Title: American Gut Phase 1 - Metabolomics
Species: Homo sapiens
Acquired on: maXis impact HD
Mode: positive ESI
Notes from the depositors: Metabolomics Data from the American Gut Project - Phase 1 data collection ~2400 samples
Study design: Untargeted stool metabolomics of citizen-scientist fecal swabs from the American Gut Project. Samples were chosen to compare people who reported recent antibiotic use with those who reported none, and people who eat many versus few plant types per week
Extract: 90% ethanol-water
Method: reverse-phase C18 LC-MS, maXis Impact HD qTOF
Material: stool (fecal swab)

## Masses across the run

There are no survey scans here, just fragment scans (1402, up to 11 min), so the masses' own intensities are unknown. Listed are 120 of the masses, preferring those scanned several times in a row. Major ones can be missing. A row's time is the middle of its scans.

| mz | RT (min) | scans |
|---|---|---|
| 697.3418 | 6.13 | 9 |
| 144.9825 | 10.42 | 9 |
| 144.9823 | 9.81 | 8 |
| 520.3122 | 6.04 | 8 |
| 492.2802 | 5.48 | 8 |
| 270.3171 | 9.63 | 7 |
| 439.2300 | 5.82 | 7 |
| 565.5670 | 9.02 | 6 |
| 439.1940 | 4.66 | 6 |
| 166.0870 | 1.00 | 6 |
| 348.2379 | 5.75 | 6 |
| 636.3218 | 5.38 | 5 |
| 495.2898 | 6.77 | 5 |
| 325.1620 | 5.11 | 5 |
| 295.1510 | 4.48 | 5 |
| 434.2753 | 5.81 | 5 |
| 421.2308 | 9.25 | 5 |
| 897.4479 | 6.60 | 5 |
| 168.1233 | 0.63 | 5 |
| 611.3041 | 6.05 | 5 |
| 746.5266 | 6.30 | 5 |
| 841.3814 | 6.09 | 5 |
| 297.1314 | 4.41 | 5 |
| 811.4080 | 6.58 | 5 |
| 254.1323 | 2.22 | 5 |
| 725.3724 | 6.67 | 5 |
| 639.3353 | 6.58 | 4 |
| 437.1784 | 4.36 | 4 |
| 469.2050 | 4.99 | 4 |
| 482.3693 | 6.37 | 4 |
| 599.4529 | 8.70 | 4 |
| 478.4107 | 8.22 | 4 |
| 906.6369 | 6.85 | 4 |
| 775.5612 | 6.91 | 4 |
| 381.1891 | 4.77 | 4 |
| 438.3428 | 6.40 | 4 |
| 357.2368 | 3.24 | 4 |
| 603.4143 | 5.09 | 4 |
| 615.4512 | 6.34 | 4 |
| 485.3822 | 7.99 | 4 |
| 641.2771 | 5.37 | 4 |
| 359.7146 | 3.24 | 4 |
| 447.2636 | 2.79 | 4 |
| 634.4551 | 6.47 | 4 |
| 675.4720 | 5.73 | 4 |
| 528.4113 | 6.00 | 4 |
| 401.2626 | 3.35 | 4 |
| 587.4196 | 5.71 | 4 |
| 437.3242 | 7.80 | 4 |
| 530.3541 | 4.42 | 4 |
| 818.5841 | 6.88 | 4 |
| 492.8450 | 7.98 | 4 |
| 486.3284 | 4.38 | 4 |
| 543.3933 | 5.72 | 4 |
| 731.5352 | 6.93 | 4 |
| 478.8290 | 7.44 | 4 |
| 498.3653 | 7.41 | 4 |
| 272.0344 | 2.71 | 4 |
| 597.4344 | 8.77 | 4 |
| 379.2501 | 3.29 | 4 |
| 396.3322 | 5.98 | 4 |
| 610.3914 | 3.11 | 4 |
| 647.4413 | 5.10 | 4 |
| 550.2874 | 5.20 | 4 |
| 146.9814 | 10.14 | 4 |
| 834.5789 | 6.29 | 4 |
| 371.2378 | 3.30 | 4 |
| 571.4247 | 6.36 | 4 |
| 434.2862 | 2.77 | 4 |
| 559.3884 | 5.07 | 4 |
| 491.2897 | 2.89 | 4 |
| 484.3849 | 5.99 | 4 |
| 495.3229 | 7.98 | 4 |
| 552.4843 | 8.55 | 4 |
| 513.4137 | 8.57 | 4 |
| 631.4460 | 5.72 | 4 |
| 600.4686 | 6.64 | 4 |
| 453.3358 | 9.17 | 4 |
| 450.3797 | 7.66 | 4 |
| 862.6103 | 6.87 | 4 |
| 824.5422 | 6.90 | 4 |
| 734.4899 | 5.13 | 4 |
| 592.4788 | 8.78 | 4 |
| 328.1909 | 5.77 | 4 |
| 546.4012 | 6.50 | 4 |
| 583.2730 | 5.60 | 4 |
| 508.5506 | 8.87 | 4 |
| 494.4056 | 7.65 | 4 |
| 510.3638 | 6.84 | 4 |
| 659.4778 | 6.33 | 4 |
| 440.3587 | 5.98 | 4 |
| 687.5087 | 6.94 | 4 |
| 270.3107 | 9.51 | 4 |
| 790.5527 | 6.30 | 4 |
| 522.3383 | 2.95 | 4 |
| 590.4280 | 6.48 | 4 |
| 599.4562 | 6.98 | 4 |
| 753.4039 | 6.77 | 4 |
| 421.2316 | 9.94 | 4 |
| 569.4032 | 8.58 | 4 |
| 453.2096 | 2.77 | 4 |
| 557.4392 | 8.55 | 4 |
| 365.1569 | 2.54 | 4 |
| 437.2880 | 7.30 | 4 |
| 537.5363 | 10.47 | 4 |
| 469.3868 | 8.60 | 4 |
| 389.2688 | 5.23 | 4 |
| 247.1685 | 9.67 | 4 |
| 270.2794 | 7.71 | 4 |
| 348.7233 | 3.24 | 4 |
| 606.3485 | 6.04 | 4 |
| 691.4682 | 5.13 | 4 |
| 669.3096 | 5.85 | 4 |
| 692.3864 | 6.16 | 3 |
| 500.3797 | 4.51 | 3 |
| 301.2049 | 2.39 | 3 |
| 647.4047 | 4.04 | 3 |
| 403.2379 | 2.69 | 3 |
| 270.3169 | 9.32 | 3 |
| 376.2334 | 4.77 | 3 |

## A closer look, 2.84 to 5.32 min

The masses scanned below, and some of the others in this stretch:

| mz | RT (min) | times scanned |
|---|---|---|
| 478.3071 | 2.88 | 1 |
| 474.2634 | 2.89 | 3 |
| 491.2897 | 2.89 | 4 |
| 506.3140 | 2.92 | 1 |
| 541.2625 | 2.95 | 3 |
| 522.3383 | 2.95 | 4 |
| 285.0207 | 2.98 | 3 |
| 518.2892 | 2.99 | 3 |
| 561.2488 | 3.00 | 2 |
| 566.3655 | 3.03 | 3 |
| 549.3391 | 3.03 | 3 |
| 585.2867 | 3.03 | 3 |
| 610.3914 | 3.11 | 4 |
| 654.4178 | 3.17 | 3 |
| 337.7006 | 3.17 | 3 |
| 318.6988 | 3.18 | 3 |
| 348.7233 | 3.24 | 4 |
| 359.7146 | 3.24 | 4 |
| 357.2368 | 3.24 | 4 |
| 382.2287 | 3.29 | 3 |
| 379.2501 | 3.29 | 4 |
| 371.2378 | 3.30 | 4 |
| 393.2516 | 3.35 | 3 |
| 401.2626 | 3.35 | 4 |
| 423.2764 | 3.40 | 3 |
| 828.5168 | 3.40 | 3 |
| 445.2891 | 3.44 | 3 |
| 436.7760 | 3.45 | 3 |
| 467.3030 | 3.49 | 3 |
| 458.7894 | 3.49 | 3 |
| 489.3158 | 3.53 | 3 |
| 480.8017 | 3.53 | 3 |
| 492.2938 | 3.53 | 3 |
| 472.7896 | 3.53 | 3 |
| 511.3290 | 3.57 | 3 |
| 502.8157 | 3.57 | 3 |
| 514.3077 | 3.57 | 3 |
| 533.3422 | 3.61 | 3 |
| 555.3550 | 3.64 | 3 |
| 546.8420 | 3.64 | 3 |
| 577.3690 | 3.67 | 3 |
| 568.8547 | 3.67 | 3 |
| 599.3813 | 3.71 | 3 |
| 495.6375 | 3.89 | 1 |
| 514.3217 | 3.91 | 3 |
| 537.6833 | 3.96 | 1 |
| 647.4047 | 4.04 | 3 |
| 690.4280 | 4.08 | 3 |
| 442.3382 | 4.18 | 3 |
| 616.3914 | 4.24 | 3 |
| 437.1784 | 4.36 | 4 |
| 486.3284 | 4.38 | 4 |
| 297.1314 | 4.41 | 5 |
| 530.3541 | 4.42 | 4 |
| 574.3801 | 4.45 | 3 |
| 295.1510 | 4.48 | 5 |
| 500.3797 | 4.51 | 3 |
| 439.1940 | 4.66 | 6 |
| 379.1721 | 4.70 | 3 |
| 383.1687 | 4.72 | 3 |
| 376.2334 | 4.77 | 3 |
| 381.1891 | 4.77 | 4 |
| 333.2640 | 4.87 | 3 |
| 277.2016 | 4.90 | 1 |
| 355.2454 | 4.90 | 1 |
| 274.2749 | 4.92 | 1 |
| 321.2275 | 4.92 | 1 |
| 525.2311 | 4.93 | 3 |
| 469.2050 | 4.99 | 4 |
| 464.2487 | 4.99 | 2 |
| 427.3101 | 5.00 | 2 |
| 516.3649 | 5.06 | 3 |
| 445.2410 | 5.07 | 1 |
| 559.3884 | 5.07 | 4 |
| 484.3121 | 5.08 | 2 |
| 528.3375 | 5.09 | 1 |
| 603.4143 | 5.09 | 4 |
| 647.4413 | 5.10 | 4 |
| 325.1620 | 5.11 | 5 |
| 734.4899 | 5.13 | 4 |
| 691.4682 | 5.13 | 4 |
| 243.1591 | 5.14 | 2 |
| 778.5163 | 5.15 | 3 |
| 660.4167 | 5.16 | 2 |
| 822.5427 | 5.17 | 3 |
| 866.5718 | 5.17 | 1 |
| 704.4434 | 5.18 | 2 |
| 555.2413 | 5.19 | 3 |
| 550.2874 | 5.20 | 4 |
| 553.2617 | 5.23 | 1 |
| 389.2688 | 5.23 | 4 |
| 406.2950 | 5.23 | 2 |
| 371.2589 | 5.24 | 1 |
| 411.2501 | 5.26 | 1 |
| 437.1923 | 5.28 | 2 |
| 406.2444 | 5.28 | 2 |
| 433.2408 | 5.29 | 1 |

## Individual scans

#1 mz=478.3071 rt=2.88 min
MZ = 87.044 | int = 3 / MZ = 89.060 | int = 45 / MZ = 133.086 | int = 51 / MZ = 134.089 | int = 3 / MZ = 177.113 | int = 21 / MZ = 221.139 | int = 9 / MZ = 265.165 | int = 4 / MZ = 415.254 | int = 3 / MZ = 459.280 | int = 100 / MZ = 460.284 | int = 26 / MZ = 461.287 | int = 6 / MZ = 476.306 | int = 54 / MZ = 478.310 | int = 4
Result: By mass alone: 89.060 C4H9O2+.

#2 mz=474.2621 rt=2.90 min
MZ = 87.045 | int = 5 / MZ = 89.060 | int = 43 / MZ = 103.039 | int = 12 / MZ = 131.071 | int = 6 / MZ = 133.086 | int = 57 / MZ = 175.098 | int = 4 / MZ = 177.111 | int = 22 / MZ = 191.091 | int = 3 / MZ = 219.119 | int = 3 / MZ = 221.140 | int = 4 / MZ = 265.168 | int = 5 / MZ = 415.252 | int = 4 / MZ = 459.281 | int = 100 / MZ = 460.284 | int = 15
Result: By mass alone: 103.039 C4H7O3+, 89.060 C4H9O2+, 87.045 C4H7O2+.

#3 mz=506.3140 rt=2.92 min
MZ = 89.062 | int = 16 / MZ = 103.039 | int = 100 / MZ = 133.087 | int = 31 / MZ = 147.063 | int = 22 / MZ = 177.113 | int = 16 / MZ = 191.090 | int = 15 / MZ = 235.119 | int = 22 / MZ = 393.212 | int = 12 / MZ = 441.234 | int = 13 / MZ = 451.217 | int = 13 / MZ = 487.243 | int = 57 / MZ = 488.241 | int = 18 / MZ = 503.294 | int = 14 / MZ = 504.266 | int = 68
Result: By mass alone: 103.039 C4H7O3+.

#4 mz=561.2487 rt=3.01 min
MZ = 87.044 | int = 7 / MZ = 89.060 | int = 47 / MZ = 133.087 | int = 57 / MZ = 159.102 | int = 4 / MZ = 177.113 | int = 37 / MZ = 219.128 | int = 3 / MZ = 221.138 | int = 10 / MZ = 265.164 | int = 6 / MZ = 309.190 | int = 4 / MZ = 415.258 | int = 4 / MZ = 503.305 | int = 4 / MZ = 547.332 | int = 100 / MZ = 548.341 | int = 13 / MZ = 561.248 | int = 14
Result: By mass alone: 89.060 C4H9O2+, 87.044 C4H7O2+.

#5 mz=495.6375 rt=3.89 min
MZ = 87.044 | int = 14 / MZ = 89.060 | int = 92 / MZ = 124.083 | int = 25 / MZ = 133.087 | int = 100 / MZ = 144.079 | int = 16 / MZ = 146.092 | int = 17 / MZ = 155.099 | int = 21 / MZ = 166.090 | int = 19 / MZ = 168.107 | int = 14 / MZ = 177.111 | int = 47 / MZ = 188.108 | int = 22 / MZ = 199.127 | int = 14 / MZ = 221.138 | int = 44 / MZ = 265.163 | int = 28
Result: By mass alone: 89.060 C4H9O2+, 87.044 C4H7O2+.

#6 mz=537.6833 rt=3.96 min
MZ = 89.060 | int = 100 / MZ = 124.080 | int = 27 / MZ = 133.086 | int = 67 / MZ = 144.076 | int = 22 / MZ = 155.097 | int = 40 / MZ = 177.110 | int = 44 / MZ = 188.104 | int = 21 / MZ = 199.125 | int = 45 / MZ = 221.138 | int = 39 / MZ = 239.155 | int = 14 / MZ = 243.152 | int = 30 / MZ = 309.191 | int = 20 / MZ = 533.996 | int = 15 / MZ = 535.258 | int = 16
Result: By mass alone: 144.076 C5H10N3O2+, 89.060 C4H9O2+.

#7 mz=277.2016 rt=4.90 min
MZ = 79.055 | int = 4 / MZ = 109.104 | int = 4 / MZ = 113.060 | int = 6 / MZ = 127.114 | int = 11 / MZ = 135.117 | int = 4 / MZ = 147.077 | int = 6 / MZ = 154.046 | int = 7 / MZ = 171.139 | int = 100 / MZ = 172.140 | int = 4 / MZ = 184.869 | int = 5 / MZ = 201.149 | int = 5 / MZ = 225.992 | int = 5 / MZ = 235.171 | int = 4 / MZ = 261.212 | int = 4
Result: Best ion formula, uncertain: C14H29O5+. A better scan would help confirm this.

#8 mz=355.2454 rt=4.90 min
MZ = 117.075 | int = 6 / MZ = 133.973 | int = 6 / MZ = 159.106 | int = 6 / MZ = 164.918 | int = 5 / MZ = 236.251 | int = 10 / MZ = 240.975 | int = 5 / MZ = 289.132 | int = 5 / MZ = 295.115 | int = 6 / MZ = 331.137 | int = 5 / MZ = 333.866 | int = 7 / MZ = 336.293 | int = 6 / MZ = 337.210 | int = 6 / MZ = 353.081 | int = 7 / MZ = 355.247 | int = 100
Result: Composition C18H36NaO5+; not identified further. Another ion of the same compound would help confirm this.

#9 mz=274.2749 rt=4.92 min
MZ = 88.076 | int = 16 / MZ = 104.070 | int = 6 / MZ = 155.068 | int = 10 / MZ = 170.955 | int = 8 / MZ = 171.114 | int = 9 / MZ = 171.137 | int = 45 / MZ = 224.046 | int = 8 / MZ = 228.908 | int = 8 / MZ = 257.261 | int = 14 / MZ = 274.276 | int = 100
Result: By mass alone: 104.070 C4H10NO2+, 88.076 C4H10NO+.

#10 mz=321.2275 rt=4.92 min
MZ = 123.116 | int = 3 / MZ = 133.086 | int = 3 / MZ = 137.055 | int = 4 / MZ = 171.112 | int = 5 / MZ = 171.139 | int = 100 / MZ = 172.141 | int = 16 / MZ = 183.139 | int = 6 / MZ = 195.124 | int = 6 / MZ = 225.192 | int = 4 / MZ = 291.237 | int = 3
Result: Composition C16H33O6+; not identified further. A better scan would help confirm this.

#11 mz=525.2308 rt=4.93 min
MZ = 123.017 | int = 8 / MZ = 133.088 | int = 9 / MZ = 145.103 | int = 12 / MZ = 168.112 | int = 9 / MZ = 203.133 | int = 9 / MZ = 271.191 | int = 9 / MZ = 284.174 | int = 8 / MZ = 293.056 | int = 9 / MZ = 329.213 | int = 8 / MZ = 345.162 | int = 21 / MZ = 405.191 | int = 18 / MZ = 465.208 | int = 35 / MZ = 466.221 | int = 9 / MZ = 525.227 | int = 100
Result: Best ion formula, uncertain: C24H38NaO11+. A better scan would help confirm this.

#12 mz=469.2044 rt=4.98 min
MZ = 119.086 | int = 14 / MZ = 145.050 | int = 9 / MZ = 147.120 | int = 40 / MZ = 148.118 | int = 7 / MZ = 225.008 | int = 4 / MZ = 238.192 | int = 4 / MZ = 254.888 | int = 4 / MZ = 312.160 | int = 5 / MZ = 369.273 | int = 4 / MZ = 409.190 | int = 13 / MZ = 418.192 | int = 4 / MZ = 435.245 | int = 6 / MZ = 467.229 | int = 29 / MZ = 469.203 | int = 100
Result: Composition C21H34NaO10+; not identified further. A better scan would help confirm this.

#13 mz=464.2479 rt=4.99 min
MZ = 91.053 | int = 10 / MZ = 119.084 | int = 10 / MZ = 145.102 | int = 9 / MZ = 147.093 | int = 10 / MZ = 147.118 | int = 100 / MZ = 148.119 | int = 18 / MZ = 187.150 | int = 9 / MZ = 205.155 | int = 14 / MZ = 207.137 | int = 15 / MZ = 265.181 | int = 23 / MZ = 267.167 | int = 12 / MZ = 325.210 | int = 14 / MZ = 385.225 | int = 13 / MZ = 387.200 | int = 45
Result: Composition C21H38NO10+; not identified further. A better scan would help confirm this.

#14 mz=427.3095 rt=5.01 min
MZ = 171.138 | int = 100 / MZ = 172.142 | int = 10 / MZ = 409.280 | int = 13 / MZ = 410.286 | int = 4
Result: Ranked ion formulas (unconfirmed): C22H43N4O2S+, score 0.31. By mass alone: 171.138 C10H19O2+.

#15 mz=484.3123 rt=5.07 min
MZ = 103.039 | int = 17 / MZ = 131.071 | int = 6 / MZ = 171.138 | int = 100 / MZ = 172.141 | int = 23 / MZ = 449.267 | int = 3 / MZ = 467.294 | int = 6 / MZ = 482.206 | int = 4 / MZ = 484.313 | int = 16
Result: [M+NH4]+ of C22H42O10, probably CCCCCCCC(=O)OCCOCCOCCOCCOCCOCCOCC(=O)O. Confidence 0.73. Likely class: Carboxylic acids and derivatives.
Fragment ions:
484.313 precursor
171.138 C10H19O2+ (piece *CCOC(=O)CCCCCCC)
131.071 C6H11O3+
103.039 C4H7O3+ (piece *CCOCC(=O)O)
Structure candidates for C22H42O10 [M+NH4]+, most likely first:
CCCCCCCC(=O)OCCOCCOCCOCCOCCOCCOCC(=O)O 0.73
something else 0.27

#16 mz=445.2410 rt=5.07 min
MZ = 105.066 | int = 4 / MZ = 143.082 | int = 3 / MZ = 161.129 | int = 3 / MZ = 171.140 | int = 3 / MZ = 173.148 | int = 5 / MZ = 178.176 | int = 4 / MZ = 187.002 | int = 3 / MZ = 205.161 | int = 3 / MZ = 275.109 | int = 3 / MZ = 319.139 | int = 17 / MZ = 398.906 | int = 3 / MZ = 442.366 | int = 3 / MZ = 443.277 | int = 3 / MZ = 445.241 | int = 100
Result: Composition C20H38NaO9+; not identified further. A better scan would help confirm this.

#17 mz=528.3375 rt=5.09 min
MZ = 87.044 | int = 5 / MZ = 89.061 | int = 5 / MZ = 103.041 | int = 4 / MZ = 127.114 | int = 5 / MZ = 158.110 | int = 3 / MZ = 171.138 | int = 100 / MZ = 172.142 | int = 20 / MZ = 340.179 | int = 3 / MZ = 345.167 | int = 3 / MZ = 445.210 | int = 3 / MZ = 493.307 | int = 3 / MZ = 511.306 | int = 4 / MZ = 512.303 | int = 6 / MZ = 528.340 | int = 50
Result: C24H50NO11+; most likely C24H46O11 as [M+NH4]+. No structure assigned. A better scan would help confirm this. Confidence 0.74.
Fragment ions:
528.340 precursor
512.303 C23H46NO11+ (CH4 lost)
171.138 C10H19O2+
87.044 C4H7O2+
Structure candidates for C24H46O11 [M+NH4]+, most likely first:
CCCCCCCC(=O)OCCOCCOCCOCCOCCOCCOCCOCC(=O)O 0.43
CCCCC(CC)C(=O)OCCOCCOCCOCCOCCOCCOCCOCC(=O)O 0.15
something else 0.42

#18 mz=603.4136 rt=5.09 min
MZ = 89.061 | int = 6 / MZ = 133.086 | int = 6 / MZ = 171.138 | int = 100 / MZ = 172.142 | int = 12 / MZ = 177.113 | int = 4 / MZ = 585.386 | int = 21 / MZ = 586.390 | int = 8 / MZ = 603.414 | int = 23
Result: Ranked ion formulas (unconfirmed): C38H55N2O4+, score 0.36. By mass alone: 171.138 C10H19O2+.

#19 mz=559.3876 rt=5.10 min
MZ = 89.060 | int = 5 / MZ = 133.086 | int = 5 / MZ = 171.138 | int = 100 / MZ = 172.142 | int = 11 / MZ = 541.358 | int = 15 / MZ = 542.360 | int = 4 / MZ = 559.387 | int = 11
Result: By mass alone: 171.138 C10H19O2+, 89.060 C4H9O2+.

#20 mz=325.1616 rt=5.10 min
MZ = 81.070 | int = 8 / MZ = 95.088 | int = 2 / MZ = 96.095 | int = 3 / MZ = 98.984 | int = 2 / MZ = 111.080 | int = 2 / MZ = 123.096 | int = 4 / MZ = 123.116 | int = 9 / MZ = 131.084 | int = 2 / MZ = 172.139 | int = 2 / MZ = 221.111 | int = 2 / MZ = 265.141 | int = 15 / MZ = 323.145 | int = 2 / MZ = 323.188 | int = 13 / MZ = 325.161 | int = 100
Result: Best ion formula, uncertain: C15H26NaO6+. Confidence 0.70.
Fragment ions:
325.161 precursor
265.141 C13H22NaO4+ (C2H4O2 lost)
123.116 C9H15+
111.080 C7H11O+
81.070 C6H9+

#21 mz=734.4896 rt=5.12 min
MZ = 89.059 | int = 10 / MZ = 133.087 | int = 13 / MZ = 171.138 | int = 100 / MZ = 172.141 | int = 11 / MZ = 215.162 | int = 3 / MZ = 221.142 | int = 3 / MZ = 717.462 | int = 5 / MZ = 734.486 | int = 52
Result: Best ion formula, uncertain: C34H72NO15+. Another ion of the same compound would help confirm this. Confidence 0.79.
Fragment ions:
734.486 precursor
717.462 C34H69O15+ (NH3 lost)
171.138 C10H19O2+
89.059 C4H9O2+

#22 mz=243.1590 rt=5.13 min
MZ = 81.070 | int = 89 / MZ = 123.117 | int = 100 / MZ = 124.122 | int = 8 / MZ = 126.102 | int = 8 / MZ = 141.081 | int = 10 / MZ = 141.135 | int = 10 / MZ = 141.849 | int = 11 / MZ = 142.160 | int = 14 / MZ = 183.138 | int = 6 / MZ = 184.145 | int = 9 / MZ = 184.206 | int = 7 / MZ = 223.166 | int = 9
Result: C13H23O4+; most likely C13H22O4 as [M+H]+. No structure assigned. Confidence 0.90.
Fragment ions:
183.138 C11H19O2+ (C2H4O2 lost)
123.117 C9H15+ (C4H8O4 lost)
81.070 C6H9+ (C7H14O4 lost)

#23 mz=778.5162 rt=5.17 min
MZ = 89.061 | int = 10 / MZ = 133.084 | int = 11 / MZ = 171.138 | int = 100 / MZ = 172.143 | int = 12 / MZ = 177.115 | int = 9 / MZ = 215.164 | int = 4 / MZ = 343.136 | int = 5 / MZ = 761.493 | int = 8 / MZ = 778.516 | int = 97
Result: [M+NH4]+ of C36H72O16; best candidate, uncertain: CCCCCCCC(=O)OCCOCCOCCOCCOCCOCCOCCOCCOCCOCCOCCOCCOCCOCCO. Confidence 0.70. Likely class: Fatty Acyls.
Fragment ions:
778.516 precursor
215.164 C12H23O3+
171.138 C10H19O2+
Structure candidates for C36H72O16 [M+NH4]+, most likely first:
CCCCCCCC(=O)OCCOCCOCCOCCOCCOCCOCCOCCOCCOCCOCCOCCOCCOCCO 0.70
CCCCC(CC)C(=O)OCCOCCOCCOCCOCCOCCOCCOCCOCCOCCOCCOCCOCCOCCO 0.04
something else 0.26

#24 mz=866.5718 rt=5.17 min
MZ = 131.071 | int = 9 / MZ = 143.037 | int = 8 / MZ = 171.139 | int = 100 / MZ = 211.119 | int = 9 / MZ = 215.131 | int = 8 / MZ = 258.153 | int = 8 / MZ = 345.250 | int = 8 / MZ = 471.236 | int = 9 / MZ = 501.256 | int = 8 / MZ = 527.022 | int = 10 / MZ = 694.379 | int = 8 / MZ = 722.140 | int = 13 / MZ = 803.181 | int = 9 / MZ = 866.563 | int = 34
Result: Best ion formula, uncertain: C40H84NO18+. A better scan would help confirm this.

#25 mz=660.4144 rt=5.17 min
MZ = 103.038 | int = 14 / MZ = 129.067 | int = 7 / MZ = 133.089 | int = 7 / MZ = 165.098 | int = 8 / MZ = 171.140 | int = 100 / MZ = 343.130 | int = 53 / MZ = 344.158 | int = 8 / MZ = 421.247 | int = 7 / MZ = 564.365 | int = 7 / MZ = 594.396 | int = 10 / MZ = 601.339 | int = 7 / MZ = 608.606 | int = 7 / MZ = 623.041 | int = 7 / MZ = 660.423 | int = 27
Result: Best ion formula, uncertain: C30H62NO14+. A better scan would help confirm this. Some main peaks are unassigned, so the spectrum may be mixed.

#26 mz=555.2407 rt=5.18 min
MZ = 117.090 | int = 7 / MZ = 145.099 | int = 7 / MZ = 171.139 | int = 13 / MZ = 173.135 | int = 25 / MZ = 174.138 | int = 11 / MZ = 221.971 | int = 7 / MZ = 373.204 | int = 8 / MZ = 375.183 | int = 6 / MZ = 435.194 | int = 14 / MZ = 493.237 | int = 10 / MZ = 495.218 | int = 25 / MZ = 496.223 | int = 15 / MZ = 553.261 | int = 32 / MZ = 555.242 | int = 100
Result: Best ion formula, uncertain: C25H40NaO12+. A better scan would help confirm this.

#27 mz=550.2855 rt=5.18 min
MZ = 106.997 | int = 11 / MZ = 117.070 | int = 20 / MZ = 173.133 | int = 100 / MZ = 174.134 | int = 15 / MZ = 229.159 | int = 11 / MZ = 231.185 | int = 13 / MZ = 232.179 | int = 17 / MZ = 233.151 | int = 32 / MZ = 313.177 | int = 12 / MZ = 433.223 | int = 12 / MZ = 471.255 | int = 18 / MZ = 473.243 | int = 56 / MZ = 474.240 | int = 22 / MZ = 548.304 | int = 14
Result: Best ion formula, uncertain: C25H44NO12+. A better scan would help confirm this.

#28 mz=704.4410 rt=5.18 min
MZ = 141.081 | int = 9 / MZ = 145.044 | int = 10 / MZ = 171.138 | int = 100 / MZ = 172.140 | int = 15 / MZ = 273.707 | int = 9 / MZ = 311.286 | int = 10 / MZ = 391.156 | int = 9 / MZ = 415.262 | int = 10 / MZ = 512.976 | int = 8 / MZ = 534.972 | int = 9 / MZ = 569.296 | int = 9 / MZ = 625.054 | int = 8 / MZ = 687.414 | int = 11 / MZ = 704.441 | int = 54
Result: C32H66NO15+; most likely C32H62O15 as [M+NH4]+. No structure assigned. Confidence 0.90. Likely class: Carboxylic acids and derivatives. A better scan would help confirm this.
Fragment ions:
704.441 precursor
687.414 C32H63O15+ (NH3 lost)
171.138 C10H19O2+
Structure candidates for C32H62O15 [M+NH4]+, most likely first:
CCCCCCCC(=O)OCCOCCOCCOCCOCCOCCOCCOCCOCCOCCOCCOCC(=O)O 0.41
CCCCC(CC)C(=O)OCCOCCOCCOCCOCCOCCOCCOCCOCCOCCOCCOCC(=O)O 0.16
something else 0.43

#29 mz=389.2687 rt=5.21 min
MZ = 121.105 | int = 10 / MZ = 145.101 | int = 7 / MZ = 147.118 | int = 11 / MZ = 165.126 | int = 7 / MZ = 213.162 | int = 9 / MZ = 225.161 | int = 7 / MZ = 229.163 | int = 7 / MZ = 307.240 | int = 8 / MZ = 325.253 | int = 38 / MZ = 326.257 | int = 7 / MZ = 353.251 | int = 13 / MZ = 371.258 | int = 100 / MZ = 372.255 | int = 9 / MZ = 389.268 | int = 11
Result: Composition C24H37O4+; not identified further. A better scan would help confirm this. Confidence 0.97.
Fragment ions:
389.268 precursor
371.258 C24H35O3+ (H2O lost)
325.253 C23H33O+ (CH2O2 + H2O lost)
307.240 C23H31+
165.126 C11H17O+
145.101 C11H13+
Structure candidates for C24H36O4 [M+H]+, most likely first:
3,12-Diketocholanic acid, CC(CCC(=O)O)C1CCC2C3CCC4CC(=O)CCC4(C)C3CC(=O)C12C 0.22
9(11),(5beta)-Cholenic acid-3alpha-ol-12-one, CC(CCC(=O)O)C1CCC2C3CCC4CC(O)CCC4(C)C3=CC(=O)C12C 0.07
3beta-Hydroxy-7-oxochol-5-en-24-oic Acid, CC(CCC(=O)O)C1CCC2C3C(=O)C=C4CC(O)CCC4(C)C3CCC12C 0.05
3,11-Dioxo-5beta-cholan-24-oic Acid, CC(CCC(=O)O)C1CCC2C3CCC4CC(=O)CCC4(C)C3C(=O)CC12C 0.03
something else 0.63

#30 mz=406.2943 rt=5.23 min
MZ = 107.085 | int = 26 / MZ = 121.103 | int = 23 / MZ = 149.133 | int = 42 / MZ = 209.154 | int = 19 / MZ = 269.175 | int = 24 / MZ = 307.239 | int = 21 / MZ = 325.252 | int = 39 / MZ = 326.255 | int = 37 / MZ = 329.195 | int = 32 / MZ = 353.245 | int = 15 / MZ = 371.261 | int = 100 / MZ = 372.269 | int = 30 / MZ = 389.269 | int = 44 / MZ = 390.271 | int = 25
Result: Composition C24H40NO4+; not identified further. A better scan would help confirm this.

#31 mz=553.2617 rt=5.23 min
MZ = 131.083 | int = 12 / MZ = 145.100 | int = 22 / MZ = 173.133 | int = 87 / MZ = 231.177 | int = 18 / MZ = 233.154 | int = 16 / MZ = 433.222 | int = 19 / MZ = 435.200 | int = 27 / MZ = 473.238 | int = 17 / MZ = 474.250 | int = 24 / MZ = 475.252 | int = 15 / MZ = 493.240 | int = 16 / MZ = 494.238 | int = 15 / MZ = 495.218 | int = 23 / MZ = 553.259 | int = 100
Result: Best ion formula, uncertain: C26H42NaO11+. Confidence 0.77.
Fragment ions:
553.259 precursor
495.218 C23H36NaO10+ (C3H6O lost)
493.240 C24H38NaO9+ (C2H4O2 lost)
433.222 C24H33O7+
233.154 C15H21O2+
173.133 C13H17+
145.100 C11H13+

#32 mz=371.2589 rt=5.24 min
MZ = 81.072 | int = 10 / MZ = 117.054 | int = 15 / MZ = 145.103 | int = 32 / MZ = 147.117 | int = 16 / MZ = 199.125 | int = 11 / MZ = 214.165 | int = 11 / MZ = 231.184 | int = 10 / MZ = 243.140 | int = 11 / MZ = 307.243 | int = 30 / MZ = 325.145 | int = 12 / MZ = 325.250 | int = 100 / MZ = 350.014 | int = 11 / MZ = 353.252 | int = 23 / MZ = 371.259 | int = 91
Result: Composition C24H35O3+; not identified further.

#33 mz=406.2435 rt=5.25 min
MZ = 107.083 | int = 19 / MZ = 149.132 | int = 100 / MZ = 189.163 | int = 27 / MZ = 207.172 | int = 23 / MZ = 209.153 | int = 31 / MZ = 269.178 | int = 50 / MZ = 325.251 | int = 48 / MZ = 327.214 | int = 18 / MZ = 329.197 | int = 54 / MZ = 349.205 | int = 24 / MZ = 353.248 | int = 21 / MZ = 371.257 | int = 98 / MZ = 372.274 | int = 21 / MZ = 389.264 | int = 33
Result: Composition C19H36NO8+; not identified further.

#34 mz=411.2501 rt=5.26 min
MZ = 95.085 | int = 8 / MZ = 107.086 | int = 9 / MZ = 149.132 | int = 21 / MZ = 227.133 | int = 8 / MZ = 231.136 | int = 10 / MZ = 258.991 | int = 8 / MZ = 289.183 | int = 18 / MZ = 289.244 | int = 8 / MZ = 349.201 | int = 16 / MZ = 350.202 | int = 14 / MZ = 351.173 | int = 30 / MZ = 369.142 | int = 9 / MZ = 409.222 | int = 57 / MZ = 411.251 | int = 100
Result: Best ion formula, uncertain: C24H36NaO4+. A better scan would help confirm this.

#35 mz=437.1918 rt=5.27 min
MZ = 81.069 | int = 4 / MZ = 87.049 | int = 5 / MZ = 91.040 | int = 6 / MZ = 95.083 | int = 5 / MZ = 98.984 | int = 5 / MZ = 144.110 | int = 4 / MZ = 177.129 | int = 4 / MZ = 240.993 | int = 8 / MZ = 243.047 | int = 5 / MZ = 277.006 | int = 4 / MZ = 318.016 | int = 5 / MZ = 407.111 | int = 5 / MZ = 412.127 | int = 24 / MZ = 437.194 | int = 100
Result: Best ion formula, uncertain: C24H30NaO6+. A better scan would help confirm this.

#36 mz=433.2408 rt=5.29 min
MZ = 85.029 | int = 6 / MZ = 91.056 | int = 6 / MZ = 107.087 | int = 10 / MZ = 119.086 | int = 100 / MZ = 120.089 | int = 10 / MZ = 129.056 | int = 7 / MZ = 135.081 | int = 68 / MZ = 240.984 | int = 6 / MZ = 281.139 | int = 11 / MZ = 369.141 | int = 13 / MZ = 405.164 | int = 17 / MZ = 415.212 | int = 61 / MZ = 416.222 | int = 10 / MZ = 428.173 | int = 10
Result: By mass alone: 135.081 C9H11O+, 119.086 C9H11+, 85.029 C4H5O2+.

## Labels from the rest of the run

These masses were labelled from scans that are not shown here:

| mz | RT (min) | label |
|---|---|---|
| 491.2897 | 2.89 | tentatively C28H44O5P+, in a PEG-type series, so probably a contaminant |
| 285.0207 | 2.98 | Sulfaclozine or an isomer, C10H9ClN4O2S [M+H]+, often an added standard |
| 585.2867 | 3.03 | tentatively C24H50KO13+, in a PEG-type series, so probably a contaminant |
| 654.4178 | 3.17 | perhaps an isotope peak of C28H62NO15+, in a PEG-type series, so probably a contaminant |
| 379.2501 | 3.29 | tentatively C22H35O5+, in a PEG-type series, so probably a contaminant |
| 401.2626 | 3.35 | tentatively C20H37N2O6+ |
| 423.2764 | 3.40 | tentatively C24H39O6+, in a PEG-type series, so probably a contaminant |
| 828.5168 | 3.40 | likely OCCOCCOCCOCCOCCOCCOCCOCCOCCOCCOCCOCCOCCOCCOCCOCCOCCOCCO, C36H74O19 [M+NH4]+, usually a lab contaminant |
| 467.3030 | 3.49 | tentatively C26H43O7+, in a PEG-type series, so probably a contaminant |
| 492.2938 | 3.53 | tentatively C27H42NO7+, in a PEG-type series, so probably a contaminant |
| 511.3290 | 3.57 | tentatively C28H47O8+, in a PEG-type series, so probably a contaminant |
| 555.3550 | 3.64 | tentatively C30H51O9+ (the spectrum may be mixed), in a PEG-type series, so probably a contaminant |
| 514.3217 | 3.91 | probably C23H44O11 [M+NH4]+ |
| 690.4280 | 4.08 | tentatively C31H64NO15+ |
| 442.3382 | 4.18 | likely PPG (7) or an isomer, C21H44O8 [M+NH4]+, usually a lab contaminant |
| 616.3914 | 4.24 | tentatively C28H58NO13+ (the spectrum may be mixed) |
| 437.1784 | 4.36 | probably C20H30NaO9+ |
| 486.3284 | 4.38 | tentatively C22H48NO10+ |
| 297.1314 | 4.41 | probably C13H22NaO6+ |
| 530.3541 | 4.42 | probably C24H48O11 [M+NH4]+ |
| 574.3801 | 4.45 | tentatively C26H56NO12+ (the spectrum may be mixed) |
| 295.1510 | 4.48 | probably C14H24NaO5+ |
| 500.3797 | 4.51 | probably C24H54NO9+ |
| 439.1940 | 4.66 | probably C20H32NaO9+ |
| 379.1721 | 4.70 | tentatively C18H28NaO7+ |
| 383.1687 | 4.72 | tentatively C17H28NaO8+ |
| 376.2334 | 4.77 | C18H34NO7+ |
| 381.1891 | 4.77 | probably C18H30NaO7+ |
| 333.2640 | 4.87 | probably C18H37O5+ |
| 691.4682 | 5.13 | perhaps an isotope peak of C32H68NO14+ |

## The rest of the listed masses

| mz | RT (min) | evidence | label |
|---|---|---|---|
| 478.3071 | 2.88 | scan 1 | unknown |
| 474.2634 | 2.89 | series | likely a PEG-type polymer or detergent, one of a series 44.026 Da apart in neutral mass |
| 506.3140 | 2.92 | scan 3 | unknown |
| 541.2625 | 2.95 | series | likely a PEG-type polymer or detergent, one of a series 44.026 Da apart in neutral mass |
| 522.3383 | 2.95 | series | likely a PEG-type polymer or detergent, one of a series 44.026 Da apart in neutral mass |
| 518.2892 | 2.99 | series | likely a PEG-type polymer or detergent, one of a series 44.026 Da apart in neutral mass |
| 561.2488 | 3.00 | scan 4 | unknown |
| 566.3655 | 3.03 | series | likely a PEG-type polymer or detergent, one of a series 44.026 Da apart in neutral mass |
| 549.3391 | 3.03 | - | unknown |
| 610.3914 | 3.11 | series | likely a PEG-type polymer or detergent, one of a series 44.026 Da apart in neutral mass |
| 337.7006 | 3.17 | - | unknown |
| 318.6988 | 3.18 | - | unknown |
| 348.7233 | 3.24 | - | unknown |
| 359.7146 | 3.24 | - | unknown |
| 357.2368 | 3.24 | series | likely a PEG-type polymer or detergent, one of a series 44.026 Da apart in neutral mass |
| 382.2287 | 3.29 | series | likely a PEG-type polymer or detergent, one of a series 44.026 Da apart in neutral mass |
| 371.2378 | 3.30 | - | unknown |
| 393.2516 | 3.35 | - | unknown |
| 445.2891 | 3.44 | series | likely a PEG-type polymer or detergent, one of a series 44.026 Da apart in neutral mass |
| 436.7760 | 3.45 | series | likely a PEG-type polymer or detergent, one of a series 44.026 Da apart in neutral mass |
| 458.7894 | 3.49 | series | likely a PEG-type polymer or detergent, one of a series 44.026 Da apart in neutral mass |
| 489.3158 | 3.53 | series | likely a PEG-type polymer or detergent, one of a series 44.026 Da apart in neutral mass |
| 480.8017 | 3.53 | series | likely a PEG-type polymer or detergent, one of a series 44.026 Da apart in neutral mass |
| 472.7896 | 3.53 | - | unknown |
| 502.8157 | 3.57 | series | likely a PEG-type polymer or detergent, one of a series 44.026 Da apart in neutral mass |
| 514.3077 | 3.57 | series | likely a PEG-type polymer or detergent, one of a series 44.026 Da apart in neutral mass |
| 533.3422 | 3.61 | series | likely a PEG-type polymer or detergent, one of a series 44.026 Da apart in neutral mass |
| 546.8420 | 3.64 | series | likely a PEG-type polymer or detergent, one of a series 44.026 Da apart in neutral mass |
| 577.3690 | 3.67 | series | likely a PEG-type polymer or detergent, one of a series 44.026 Da apart in neutral mass |
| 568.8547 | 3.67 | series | likely a PEG-type polymer or detergent, one of a series 44.026 Da apart in neutral mass |
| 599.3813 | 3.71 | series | likely a PEG-type polymer or detergent, one of a series 44.026 Da apart in neutral mass |
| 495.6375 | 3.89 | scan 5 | unknown |
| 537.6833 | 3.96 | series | likely a PEG-type polymer or detergent, one of a series 44.026 Da apart in neutral mass |
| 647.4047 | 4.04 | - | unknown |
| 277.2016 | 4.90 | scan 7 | tentatively C14H29O5+ |
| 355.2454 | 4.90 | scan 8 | probably C18H36NaO5+ |
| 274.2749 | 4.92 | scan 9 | unknown |
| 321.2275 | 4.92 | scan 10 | probably C16H33O6+ |
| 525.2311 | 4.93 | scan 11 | tentatively C24H38NaO11+ |
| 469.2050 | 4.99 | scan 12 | probably C21H34NaO10+ |
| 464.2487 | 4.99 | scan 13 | probably C21H38NO10+ |
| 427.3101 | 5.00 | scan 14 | unknown |
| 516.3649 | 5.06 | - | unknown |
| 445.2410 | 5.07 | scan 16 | probably C20H38NaO9+ |
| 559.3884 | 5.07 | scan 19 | unknown |
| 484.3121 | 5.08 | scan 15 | likely CCCCCCCC(=O)OCCOCCOCCOCCOCCOCCOCC(=O)O, C22H42O10 [M+NH4]+, usually a lab contaminant |
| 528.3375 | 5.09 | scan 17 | probably C24H46O11 [M+NH4]+ |
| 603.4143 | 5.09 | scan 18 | unknown |
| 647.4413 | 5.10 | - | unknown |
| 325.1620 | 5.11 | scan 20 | tentatively C15H26NaO6+ |
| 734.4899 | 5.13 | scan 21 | tentatively C34H72NO15+ |
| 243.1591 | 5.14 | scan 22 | probably C13H22O4 [M+H]+ |
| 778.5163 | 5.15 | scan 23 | tentatively CCCCCCCC(=O)OCCOCCOCCOCCOCCOCCOCCOCCOCCOCCOCCOCCOCCOCCO, C36H72O16 [M+NH4]+, usually a lab contaminant |
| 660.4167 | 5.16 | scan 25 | tentatively C30H62NO14+ (the spectrum may be mixed) |
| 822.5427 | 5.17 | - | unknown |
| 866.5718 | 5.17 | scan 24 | tentatively C40H84NO18+ |
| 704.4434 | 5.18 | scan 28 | probably C32H62O15 [M+NH4]+ |
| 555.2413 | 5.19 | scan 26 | tentatively C25H40NaO12+ |
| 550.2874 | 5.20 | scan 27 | tentatively C25H44NO12+ |
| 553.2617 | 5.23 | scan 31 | tentatively C26H42NaO11+ |
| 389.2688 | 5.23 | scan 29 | probably C24H37O4+ |
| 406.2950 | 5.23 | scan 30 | probably C24H40NO4+ |
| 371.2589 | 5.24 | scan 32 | probably C24H35O3+ |
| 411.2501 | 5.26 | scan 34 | tentatively C24H36NaO4+ |
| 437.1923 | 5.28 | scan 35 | tentatively C24H30NaO6+ |
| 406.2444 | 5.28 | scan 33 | probably C19H36NO8+ |
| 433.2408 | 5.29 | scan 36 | unknown |